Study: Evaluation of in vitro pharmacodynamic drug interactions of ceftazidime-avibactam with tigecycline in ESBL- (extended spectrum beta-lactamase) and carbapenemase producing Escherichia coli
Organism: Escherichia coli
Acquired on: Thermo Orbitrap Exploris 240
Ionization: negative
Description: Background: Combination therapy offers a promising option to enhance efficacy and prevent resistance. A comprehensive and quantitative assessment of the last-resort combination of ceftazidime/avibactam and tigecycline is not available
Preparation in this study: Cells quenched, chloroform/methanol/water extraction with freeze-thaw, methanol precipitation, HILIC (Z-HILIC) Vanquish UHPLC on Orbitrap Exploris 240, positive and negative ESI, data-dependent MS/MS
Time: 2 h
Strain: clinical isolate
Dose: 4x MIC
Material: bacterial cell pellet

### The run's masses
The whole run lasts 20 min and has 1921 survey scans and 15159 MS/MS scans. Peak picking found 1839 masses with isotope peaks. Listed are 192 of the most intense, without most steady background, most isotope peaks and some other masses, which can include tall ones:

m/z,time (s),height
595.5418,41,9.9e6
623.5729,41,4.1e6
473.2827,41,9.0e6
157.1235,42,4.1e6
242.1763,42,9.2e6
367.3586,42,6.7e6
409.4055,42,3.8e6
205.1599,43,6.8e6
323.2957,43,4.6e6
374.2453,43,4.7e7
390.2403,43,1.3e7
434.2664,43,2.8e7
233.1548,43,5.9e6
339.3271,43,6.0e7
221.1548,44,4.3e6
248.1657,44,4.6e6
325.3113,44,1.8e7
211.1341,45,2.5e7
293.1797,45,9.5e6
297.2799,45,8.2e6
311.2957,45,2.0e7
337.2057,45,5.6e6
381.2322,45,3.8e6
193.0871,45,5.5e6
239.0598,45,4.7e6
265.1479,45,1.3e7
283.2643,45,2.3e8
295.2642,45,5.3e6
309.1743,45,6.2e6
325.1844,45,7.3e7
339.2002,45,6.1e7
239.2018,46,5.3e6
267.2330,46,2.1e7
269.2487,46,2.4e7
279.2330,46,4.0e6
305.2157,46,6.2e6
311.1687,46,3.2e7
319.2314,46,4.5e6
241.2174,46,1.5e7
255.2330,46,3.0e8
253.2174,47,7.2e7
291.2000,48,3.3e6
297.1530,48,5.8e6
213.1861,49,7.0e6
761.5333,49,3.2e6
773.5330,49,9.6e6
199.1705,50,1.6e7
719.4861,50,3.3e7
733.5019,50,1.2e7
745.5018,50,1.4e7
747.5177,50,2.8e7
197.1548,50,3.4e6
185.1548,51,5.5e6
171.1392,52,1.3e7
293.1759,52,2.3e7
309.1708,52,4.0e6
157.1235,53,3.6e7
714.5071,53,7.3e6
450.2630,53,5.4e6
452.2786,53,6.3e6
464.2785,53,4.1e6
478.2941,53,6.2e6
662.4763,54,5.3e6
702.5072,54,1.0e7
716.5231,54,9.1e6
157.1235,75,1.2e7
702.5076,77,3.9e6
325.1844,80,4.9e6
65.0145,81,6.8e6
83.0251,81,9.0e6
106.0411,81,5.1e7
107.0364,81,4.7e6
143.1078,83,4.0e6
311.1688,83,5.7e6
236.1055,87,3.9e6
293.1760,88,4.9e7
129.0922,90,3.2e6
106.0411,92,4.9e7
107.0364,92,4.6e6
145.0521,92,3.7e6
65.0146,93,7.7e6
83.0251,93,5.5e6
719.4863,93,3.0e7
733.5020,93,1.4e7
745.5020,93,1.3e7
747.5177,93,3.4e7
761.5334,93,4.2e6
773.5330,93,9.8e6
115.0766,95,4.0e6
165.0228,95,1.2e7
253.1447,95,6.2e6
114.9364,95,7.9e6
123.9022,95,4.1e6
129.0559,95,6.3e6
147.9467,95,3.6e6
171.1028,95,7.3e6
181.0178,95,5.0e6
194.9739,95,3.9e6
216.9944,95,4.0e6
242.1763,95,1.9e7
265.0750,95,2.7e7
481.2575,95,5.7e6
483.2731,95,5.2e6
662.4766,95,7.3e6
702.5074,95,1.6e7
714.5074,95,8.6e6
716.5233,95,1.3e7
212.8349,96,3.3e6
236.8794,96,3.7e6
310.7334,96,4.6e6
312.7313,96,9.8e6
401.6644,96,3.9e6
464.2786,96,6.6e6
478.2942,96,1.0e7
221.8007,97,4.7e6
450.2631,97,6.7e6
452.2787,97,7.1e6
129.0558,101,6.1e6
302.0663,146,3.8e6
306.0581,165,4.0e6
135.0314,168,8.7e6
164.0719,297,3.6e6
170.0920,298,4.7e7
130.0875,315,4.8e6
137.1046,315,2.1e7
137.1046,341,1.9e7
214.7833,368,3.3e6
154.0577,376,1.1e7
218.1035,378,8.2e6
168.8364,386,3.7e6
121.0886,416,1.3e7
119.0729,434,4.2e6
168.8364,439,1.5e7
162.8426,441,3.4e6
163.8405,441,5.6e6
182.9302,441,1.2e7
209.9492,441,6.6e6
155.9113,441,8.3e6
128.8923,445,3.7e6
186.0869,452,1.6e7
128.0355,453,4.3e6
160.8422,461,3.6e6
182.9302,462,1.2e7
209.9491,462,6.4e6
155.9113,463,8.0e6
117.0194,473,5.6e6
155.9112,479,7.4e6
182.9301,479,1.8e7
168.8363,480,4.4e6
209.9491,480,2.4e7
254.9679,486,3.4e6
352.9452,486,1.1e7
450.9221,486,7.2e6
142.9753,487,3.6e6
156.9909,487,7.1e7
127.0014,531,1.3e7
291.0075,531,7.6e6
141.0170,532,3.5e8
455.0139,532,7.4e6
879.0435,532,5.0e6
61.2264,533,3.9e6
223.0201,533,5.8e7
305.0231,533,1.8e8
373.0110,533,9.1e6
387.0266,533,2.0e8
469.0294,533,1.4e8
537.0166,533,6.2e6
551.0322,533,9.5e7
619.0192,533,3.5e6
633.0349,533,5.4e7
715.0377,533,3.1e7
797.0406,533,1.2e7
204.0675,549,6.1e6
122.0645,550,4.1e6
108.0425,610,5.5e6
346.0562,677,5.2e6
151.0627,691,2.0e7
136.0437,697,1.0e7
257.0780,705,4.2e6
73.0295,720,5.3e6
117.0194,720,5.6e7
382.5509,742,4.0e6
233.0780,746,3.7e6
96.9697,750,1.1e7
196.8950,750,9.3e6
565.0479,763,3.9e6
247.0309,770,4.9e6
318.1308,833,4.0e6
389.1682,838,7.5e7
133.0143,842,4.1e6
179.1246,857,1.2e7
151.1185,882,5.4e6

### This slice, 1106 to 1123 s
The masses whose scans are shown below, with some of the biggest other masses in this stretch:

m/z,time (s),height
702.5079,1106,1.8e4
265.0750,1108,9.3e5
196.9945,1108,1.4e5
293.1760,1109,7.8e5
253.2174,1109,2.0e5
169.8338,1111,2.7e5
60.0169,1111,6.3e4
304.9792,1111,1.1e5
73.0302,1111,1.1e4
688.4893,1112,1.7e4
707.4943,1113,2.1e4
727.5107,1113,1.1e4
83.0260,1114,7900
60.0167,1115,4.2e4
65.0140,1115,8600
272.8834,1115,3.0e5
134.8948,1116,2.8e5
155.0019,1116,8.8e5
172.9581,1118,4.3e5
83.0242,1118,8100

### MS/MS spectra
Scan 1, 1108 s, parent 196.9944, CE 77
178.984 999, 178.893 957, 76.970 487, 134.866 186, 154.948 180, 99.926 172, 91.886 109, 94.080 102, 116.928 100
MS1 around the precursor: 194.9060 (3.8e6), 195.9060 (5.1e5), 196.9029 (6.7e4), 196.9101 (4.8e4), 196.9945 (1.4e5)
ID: Reads as inorganic or metal-containing ion. The spectrum may be mixed.

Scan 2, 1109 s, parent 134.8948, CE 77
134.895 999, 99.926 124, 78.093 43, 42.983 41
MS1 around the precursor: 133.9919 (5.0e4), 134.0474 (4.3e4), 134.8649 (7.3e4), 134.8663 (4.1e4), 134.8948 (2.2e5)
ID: Reads as inorganic or metal-containing ion. A better scan would help confirm this.

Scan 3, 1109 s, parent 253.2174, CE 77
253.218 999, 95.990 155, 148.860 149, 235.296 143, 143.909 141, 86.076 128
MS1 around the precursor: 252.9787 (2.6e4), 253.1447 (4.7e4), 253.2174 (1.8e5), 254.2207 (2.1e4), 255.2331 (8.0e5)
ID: Composition C16H29O2-; not identified further.

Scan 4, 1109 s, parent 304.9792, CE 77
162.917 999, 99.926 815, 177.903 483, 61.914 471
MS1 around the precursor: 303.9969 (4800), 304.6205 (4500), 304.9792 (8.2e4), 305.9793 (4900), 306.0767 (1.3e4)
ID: Reads as inorganic or metal-containing ion.

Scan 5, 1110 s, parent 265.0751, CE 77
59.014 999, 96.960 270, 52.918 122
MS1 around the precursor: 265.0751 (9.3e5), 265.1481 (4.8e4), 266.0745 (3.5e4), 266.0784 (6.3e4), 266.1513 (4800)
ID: Tentative composition C10H17O6S-.
Annotated peaks: 96.960: HO4S- (loss of C10H16O2); 59.014: C2H3O2-

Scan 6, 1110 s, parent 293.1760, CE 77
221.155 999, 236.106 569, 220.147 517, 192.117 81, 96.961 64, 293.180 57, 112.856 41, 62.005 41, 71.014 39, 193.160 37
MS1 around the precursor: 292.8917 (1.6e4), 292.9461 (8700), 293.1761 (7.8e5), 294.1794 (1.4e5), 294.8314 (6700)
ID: [M-H]- of C17H26O4; probably CC(C)(C)C1=CC(O)(CCC(=O)O)C=C(C(C)(C)C)C1=O or a near isomer.
Chance of each structure for C17H26O4 [M-H]-: CC(C)(C)C1=CC(O)(CCC(=O)O)C=C(C(C)(C)C)C1=O 44%; none of these 56%
Annotated peaks: 236.106: C13H16O4-•; 221.155: C14H21O2- (loss of C3H4O2); 220.147: C14H20O2-•

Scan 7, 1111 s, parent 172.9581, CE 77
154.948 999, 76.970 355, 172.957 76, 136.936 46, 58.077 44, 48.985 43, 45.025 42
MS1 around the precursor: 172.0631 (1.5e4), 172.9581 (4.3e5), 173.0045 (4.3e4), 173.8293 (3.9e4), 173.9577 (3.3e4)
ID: Tentative composition C2H5O5S2-. A better scan would help confirm this.
Annotated peaks: 172.957: C2H5O5S2- precursor; 154.948: C2H3O4S2- (loss of H2O); 136.936: C2HO3S2- (loss of 2 H2O); 76.970: CHO2S- (loss of CH4O3S)

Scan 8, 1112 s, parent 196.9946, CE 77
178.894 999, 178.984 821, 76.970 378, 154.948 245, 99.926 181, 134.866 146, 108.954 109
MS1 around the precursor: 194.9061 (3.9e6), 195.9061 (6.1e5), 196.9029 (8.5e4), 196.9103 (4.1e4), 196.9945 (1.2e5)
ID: Reads as inorganic or metal-containing ion. The spectrum may be mixed.

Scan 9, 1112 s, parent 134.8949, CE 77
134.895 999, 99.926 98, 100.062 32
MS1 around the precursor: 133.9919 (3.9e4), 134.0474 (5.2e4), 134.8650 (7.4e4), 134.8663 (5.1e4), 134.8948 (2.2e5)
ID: Reads as inorganic or metal-containing ion. A better scan would help confirm this.

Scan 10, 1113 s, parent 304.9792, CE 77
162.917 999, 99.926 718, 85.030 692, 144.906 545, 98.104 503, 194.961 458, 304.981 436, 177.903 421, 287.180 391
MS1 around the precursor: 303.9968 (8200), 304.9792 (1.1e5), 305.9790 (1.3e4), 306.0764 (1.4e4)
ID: Reads as inorganic or metal-containing ion.

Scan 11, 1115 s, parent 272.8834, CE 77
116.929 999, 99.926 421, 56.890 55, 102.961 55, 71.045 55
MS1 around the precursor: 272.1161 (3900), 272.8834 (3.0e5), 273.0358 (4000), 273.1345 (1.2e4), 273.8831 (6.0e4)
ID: Reads as inorganic or metal-containing ion.

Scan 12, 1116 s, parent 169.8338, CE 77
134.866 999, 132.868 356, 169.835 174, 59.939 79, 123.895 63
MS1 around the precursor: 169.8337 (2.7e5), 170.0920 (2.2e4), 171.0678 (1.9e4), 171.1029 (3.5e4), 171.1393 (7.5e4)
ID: Reads as inorganic or metal-containing ion.

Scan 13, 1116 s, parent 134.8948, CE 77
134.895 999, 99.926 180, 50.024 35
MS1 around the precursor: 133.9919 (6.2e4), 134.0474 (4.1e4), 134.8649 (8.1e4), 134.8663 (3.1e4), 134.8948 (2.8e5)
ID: Reads as inorganic or metal-containing ion. A better scan would help confirm this.

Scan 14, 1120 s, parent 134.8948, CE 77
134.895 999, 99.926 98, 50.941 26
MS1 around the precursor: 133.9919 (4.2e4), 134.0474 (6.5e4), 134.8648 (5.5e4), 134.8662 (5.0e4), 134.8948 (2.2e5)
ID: Reads as inorganic or metal-containing ion. A better scan would help confirm this.

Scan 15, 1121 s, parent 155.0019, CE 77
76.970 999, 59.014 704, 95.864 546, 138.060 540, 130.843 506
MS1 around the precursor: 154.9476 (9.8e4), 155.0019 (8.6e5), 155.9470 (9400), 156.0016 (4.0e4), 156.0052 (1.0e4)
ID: Tentative composition C3H7O5S-.
Annotated peaks: 76.970: CHO2S- (loss of C2H6O3); 59.014: C2H3O2- (loss of CH4O3S)

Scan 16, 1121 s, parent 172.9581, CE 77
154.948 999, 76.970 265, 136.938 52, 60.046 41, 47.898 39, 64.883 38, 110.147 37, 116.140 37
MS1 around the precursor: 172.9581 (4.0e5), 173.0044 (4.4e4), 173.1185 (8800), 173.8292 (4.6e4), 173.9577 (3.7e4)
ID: Tentative composition C2H5O5S2-. A better scan would help confirm this.
Annotated peaks: 154.948: C2H3O4S2- (loss of H2O); 136.938: C2HO3S2- (loss of 2 H2O); 76.970: CHO2S- (loss of CH4O3S)

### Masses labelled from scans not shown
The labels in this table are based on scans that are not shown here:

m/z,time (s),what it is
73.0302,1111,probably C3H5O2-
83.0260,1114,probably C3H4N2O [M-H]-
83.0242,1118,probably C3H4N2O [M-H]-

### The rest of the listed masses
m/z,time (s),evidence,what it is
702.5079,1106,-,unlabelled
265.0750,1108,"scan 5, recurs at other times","tentatively C10H17O6S- (perhaps background, or a peak's tail)"
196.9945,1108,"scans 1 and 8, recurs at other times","probably an inorganic or metal-containing ion (perhaps background, or a peak's tail)"
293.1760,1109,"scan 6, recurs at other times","likely CC(C)(C)C1=CC(O)(CCC(=O)O)C=C(C(C)(C)C)C1=O or an isomer, C17H26O4 [M-H]-, usually a lab contaminant (perhaps background, or a peak's tail)"
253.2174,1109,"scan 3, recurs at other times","probably C16H29O2- (perhaps background, or a peak's tail)"
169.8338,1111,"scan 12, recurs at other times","probably an inorganic or metal-containing ion (perhaps background, or a peak's tail)"
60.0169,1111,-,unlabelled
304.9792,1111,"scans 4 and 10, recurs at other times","probably an inorganic or metal-containing ion (perhaps background, or a peak's tail)"
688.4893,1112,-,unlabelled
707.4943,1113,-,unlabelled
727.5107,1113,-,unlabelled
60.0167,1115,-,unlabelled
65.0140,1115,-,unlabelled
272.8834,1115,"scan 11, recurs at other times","probably an inorganic or metal-containing ion (perhaps background, or a peak's tail)"
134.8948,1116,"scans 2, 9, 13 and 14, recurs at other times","probably an inorganic or metal-containing ion (perhaps background, or a peak's tail)"
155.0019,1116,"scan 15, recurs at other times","tentatively C3H7O5S- (perhaps background, or a peak's tail)"
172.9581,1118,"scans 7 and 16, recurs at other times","tentatively C2H5O5S2- (perhaps background, or a peak's tail)"